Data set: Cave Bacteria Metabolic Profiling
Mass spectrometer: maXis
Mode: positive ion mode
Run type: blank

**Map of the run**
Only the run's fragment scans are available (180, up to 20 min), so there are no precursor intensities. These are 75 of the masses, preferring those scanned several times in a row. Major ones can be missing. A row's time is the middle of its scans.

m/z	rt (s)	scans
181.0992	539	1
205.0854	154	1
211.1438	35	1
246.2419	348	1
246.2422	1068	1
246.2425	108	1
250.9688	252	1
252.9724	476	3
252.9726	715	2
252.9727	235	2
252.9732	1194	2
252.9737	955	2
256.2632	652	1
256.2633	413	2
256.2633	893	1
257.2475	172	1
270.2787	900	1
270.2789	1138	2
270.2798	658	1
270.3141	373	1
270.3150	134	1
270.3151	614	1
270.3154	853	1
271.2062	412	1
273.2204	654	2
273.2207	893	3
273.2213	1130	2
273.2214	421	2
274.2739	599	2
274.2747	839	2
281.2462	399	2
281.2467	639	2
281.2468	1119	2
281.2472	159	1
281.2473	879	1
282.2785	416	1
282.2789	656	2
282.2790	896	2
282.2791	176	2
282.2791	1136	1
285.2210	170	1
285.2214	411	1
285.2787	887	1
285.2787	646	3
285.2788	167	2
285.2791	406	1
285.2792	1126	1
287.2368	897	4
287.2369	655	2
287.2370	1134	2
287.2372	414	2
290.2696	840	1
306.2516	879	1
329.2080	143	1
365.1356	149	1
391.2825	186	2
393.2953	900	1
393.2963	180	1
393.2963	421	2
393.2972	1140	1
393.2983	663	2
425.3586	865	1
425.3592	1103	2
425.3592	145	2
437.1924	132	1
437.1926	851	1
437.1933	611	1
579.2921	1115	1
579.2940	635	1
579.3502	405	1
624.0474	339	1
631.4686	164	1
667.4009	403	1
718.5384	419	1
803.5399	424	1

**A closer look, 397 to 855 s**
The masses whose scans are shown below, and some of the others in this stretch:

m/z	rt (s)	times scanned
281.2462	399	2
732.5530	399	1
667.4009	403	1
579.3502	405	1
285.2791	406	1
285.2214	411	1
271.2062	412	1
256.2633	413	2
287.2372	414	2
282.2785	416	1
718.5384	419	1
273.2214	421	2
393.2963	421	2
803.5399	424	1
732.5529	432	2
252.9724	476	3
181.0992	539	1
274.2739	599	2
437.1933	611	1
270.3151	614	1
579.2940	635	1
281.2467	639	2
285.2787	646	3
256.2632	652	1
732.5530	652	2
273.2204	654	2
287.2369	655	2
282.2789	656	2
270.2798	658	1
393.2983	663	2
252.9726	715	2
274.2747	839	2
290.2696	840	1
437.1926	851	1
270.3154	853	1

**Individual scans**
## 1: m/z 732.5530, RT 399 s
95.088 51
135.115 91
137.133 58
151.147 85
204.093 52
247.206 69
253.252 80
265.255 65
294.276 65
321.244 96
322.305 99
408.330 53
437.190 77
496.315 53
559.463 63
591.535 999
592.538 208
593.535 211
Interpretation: [M+H]+ of PE 35:1, C40H78NO8P (rule-based lipid annotation).
Peaks:
- m/z 135.115 C10H15+
- m/z 137.133 C10H17+
- m/z 151.147 C11H19+
- m/z 247.206 C17H27O+
- m/z 253.252 C17H33O+
- m/z 265.255 C18H33O+
- m/z 321.244 C20H33O3+
- m/z 591.535 C38H71O4+ (C2H8NO4P lost)

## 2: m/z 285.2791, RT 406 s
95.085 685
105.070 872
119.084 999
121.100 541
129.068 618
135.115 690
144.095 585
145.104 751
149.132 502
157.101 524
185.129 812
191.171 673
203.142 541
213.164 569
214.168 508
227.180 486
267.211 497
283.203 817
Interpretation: Tentative composition C18H37O2+. This scan alone may not settle the call. Some main peaks are unassigned, so the spectrum may be mixed.

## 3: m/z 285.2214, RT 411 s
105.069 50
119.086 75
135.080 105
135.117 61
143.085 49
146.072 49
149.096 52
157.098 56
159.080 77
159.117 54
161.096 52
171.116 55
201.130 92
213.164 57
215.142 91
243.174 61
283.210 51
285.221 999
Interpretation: Tentative composition C20H29O+. (p = 0.57).
Peaks:
- m/z 105.069 C8H9+ (C12H20O lost)
- m/z 119.086 C9H11+ (C11H18O lost)
- m/z 135.080 C9H11O+ (C11H18 lost)
- m/z 135.117 C10H15+ (C10H14O lost)
- m/z 143.085 C11H11+ (C9H18O lost)
- m/z 149.096 C10H13O+ (C10H16 lost)
- m/z 159.080 C11H11O+ (C9H18 lost)
- m/z 159.117 C12H15+ (C8H14O lost)
- m/z 161.096 C11H13O+ (C9H16 lost)
- m/z 171.116 C13H15+ (C7H14O lost)
- m/z 201.130 C14H17O+ (C6H12 lost)
- m/z 213.164 C16H21+ (C4H8O lost)
- m/z 215.142 C15H19O+ (C5H10 lost)
- m/z 243.174 C17H23O+ (C3H6 lost)
- m/z 285.221 precursor

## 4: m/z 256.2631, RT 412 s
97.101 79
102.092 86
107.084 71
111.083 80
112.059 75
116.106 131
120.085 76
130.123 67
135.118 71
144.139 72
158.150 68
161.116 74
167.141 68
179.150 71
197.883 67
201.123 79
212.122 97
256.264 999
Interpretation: Tentative composition C16H34NO+.

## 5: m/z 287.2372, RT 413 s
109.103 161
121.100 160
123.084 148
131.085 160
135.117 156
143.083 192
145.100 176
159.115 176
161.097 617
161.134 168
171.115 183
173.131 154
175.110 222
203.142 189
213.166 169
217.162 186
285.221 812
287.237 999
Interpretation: The ion is C20H31O+. (p = 1.00).
Peaks:
- m/z 109.103 C8H13+ (C12H18O lost)
- m/z 121.100 C9H13+ (C11H18O lost)
- m/z 131.085 C10H11+ (C10H20O lost)
- m/z 135.117 C10H15+ (C10H16O lost)
- m/z 145.100 C11H13+ (C9H18O lost)
- m/z 161.097 C11H13O+ (C9H18 lost)
- m/z 161.134 C12H17+ (C8H14O lost)
- m/z 171.115 C13H15+ (C7H16O lost)
- m/z 173.131 C13H17+ (C7H14O lost)
- m/z 175.110 C12H15O+ (C8H16 lost)
- m/z 203.142 C14H19O+ (C6H12 lost)
- m/z 213.166 C16H21+ (C4H10O lost)
- m/z 287.237 precursor

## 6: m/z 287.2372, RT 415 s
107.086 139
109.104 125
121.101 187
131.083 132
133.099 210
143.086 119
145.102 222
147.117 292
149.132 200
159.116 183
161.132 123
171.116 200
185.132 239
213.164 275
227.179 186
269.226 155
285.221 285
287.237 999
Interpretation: The ion is C20H31O+. (p = 1.00).
Peaks:
- m/z 107.086 C8H11+ (C12H20O lost)
- m/z 121.101 C9H13+ (C11H18O lost)
- m/z 143.086 C11H11+ (C9H20O lost)
- m/z 145.102 C11H13+ (C9H18O lost)
- m/z 147.117 C11H15+ (C9H16O lost)
- m/z 149.132 C11H17+ (C9H14O lost)
- m/z 159.116 C12H15+ (C8H16O lost)
- m/z 161.132 C12H17+ (C8H14O lost)
- m/z 171.116 C13H15+ (C7H16O lost)
- m/z 185.132 C14H17+ (C6H14O lost)
- m/z 213.164 C16H21+ (C4H10O lost)
- m/z 227.179 C17H23+ (C3H8O lost)
- m/z 269.226 C20H29+ (H2O lost)
- m/z 287.237 precursor

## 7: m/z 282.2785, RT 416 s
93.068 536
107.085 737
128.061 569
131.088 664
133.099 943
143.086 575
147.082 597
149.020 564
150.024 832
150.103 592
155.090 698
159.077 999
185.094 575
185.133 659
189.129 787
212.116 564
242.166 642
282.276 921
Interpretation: Tentative composition C18H36NO+. This scan alone may not settle the call. Some main peaks are unassigned, so the spectrum may be mixed.

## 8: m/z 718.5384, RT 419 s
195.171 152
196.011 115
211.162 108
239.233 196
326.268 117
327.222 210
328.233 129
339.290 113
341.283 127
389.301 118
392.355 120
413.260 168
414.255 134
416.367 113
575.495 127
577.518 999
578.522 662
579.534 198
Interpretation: Lipid: PE 34:1 (C39H76NO8P, [M+H]+).
Peaks:
- m/z 326.268 C19H36NO3+
- m/z 339.290 C21H39O3+
- m/z 341.283 C24H37O+
- m/z 392.355 C25H46NO2+
- m/z 577.518 C37H69O4+ (C2H8NO4P lost)
- m/z 578.522 C33H73NO4P+ (C6H4O4 lost)
- m/z 579.534 C37H71O4+ (C2H6NO4P lost)

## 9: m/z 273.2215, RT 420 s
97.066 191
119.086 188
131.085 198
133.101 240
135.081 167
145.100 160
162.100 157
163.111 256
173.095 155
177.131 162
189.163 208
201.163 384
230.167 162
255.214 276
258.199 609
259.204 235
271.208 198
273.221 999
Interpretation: Tentative composition C19H29O+. (p = 0.84).
Peaks:
- m/z 97.066 C6H9O+ (C13H20 lost)
- m/z 119.086 C9H11+ (C10H18O lost)
- m/z 131.085 C10H11+ (C9H18O lost)
- m/z 133.101 C10H13+ (C9H16O lost)
- m/z 135.081 C9H11O+ (C10H18 lost)
- m/z 145.100 C11H13+ (C8H16O lost)
- m/z 163.111 C11H15O+ (C8H14 lost)
- m/z 173.095 C12H13O+ (C7H16 lost)
- m/z 189.163 C14H21+ (C5H8O lost)
- m/z 201.163 C15H21+ (C4H8O lost)
- m/z 255.214 C19H27+ (H2O lost)
- m/z 273.221 precursor

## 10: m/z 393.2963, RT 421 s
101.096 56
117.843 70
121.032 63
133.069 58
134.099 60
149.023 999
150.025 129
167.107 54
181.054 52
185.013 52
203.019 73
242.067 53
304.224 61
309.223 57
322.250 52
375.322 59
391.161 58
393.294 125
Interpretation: Tentative composition C22H42NaO4+. This scan alone may not settle the call.

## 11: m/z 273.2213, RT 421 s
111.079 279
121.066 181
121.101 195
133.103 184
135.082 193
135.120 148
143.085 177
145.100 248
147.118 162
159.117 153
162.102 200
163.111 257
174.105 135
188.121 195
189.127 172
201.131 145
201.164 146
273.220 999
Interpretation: Likely formula C19H28O ([M+H]+, ion C19H29O+). (p = 0.83).
Peaks:
- m/z 111.079 C7H11O+ (C12H18 lost)
- m/z 121.066 C8H9O+ (C11H20 lost)
- m/z 121.101 C9H13+ (C10H16O lost)
- m/z 133.103 C10H13+ (C9H16O lost)
- m/z 135.082 C9H11O+ (C10H18 lost)
- m/z 143.085 C11H11+ (C8H18O lost)
- m/z 145.100 C11H13+ (C8H16O lost)
- m/z 147.118 C11H15+ (C8H14O lost)
- m/z 159.117 C12H15+ (C7H14O lost)
- m/z 163.111 C11H15O+ (C8H14 lost)
- m/z 189.127 C13H17O+ (C6H12 lost)
- m/z 201.164 C15H21+ (C4H8O lost)
- m/z 273.220 precursor

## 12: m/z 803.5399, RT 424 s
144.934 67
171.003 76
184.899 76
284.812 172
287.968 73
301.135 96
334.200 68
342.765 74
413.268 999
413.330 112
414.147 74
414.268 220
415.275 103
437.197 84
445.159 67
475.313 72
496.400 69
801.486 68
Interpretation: Tentative composition C48H76NaO8+. (p = 0.77).
Peaks:
- m/z 413.330 C24H45O5+
- m/z 475.313 C30H44NaO3+

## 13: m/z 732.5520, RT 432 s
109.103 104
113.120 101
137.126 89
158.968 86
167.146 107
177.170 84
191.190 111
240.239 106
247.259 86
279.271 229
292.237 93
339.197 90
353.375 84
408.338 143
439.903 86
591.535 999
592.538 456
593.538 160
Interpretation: phosphatidylethanolamine; PE 35:1; C40H78NO8P; [M+H]+. Sum composition; the individual chains are not resolved.
Peaks:
- m/z 109.103 C8H13+
- m/z 158.968 CH4O7P+
- m/z 279.271 C19H35O+
- m/z 353.375 C24H49O+
- m/z 591.535 C38H71O4+ (C2H8NO4P lost)

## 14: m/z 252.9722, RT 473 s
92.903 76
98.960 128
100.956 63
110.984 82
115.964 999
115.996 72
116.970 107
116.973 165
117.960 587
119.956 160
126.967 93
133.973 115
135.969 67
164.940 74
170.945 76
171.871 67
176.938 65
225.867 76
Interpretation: Reads as inorganic or metal-containing ion. This scan alone may not settle the call. (p = 0.76)

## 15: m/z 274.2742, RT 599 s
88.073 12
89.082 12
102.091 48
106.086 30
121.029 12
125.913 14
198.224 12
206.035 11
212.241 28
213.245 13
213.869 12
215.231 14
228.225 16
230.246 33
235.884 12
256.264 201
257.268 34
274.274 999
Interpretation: Tentative composition C16H36NO2+. (p = 0.85).
Chance of each structure:
- Palmitic acid, CCCCCCCCCCCCCCCC(=O)O as [M+NH4]+, p=0.23
- Lauryldiethanolamine, CCCCCCCCCCCCN(CCO)CCO as [M+H]+, p=0.06
- other, p=0.71
Peaks:
- m/z 102.091 C5H12NO+ (C11H24O lost)
- m/z 106.086 C4H12NO2+ (C12H24 lost)
- m/z 198.224 C13H28N+ (C3H8O2 lost)
- m/z 230.246 C14H32NO+ (C2H4O lost)
- m/z 256.264 C16H34NO+ (H2O lost)
- m/z 274.274 precursor

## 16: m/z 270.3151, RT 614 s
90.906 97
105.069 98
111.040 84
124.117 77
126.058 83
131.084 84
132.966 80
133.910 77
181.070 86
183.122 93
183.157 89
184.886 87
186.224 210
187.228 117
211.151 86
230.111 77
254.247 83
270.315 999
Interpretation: Tentative composition C18H40N+.

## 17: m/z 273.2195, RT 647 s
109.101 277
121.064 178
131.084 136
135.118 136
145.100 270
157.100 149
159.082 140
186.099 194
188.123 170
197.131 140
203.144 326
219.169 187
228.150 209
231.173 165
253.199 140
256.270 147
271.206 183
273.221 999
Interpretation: Tentative composition C19H29O+. This scan alone may not settle the call.

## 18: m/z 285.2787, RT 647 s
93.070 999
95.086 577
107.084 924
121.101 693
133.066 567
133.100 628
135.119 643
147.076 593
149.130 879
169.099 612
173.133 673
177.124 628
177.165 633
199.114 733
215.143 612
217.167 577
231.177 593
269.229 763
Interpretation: Tentative composition C18H37O2+.

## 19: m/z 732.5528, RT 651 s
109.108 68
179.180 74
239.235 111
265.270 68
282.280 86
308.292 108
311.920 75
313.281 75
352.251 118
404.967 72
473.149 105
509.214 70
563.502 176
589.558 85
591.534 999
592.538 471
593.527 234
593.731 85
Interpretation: Tentative composition C40H79NO8P+. (p = 0.88).
Peaks:
- m/z 179.180 C13H23+
- m/z 239.235 C16H31O+
- m/z 282.280 C18H36NO+
- m/z 308.292 C20H38NO+
- m/z 352.251 C20H34NO4+
- m/z 589.558 C39H73O3+ (CH6NO5P lost)
- m/z 591.534 C38H71O4+ (C2H8NO4P lost)
- m/z 593.527 C34H74O5P+ (C6H5NO3 lost)

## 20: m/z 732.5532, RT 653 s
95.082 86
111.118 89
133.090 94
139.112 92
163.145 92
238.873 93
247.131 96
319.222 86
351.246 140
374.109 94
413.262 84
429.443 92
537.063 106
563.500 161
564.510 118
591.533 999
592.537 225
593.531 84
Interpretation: [M+H]+ of PE 35:1, C40H78NO8P (rule-based lipid annotation).
Peaks:
- m/z 111.118 C8H15+
- m/z 139.112 C9H15O+
- m/z 247.131 C15H19O3+
- m/z 413.262 C19H42O7P+
- m/z 429.443 C31H57+
- m/z 591.533 C38H71O4+ (C2H8NO4P lost)
- m/z 593.531 C34H74O5P+ (C6H5NO3 lost)

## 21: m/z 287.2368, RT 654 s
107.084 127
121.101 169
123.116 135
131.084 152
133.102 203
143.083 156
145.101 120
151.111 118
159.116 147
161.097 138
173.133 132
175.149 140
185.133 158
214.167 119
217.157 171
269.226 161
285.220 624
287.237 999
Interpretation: The ion is C20H31O+. (p = 0.99).
Peaks:
- m/z 107.084 C8H11+ (C12H20O lost)
- m/z 121.101 C9H13+ (C11H18O lost)
- m/z 123.116 C9H15+ (C11H16O lost)
- m/z 131.084 C10H11+ (C10H20O lost)
- m/z 133.102 C10H13+ (C10H18O lost)
- m/z 145.101 C11H13+ (C9H18O lost)
- m/z 151.111 C10H15O+ (C10H16 lost)
- m/z 159.116 C12H15+ (C8H16O lost)
- m/z 161.097 C11H13O+ (C9H18 lost)
- m/z 173.133 C13H17+ (C7H14O lost)
- m/z 175.149 C13H19+ (C7H12O lost)
- m/z 185.133 C14H17+ (C6H14O lost)
- m/z 217.157 C15H21O+ (C5H10 lost)
- m/z 269.226 C20H29+ (H2O lost)
- m/z 287.237 precursor

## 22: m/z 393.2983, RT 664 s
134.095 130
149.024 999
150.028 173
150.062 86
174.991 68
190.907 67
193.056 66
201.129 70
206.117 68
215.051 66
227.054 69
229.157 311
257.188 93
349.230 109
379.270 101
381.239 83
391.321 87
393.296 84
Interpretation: Tentative composition C22H42NaO4+. This scan alone may not settle the call.

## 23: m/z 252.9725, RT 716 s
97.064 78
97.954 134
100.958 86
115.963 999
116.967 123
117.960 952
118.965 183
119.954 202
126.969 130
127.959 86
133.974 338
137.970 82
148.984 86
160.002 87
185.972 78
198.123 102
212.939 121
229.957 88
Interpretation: Reads as inorganic or metal-containing ion. This scan alone may not settle the call. (p = 0.77)

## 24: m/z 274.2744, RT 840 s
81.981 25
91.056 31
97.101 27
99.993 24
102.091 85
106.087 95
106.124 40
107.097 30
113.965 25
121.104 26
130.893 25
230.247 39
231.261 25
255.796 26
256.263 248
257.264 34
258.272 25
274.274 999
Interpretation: Tentative composition C16H36NO2+. (p = 0.85).
Chance of each structure:
- Palmitic acid, CCCCCCCCCCCCCCCC(=O)O as [M+NH4]+, p=0.24
- Lauryldiethanolamine, CCCCCCCCCCCCN(CCO)CCO as [M+H]+, p=0.08
- other, p=0.68
Peaks:
- m/z 97.101 C7H13+
- m/z 102.091 C5H12NO+ (C11H24O lost)
- m/z 106.087 C4H12NO2+ (C12H24 lost)
- m/z 230.247 C14H32NO+ (C2H4O lost)
- m/z 256.263 C16H34NO+ (H2O lost)
- m/z 274.274 precursor

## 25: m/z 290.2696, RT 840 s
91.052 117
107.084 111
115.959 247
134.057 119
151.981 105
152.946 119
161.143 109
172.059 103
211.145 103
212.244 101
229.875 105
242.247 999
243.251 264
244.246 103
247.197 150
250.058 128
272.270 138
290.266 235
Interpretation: Tentative composition C16H36NO3+. Some main peaks are unassigned, so the spectrum may be mixed.

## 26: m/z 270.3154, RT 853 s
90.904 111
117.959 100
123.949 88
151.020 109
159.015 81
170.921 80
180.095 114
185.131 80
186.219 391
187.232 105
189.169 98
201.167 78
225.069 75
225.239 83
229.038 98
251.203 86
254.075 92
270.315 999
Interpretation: Tentative composition C18H40N+.

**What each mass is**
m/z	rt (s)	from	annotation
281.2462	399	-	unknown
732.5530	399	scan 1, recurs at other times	PE 35:1, C40H78NO8P [M+H]+ (perhaps background, or a peak's tail)
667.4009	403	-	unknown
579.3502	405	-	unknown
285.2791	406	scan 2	tentatively C18H37O2+ (the spectrum may be mixed)
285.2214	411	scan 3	tentatively C20H29O+
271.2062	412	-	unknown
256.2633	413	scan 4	tentatively C16H34NO+
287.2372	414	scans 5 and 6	C20H31O+
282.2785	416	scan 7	tentatively C18H36NO+ (the spectrum may be mixed)
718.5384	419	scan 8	PE 34:1, C39H76NO8P [M+H]+
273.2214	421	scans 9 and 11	probably C19H28O [M+H]+
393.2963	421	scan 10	tentatively C22H42NaO4+
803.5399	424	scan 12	tentatively C48H76NaO8+
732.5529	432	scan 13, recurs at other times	PE 35:1, C40H78NO8P [M+H]+ (perhaps background, or a peak's tail)
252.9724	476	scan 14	probably an inorganic or metal-containing ion
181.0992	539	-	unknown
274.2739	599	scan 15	tentatively C16H36NO2+
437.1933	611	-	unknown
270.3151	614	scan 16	tentatively C18H40N+
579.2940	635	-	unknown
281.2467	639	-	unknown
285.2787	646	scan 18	tentatively C18H37O2+
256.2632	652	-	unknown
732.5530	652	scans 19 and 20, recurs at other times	PE 35:1, C40H78NO8P [M+H]+ (perhaps background, or a peak's tail)
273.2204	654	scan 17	tentatively C19H29O+
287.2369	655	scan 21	C20H31O+
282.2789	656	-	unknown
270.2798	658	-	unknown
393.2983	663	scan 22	tentatively C22H42NaO4+
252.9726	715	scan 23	probably an inorganic or metal-containing ion
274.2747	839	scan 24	tentatively C16H36NO2+
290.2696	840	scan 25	tentatively C16H36NO3+ (the spectrum may be mixed)
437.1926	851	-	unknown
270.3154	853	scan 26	tentatively C18H40N+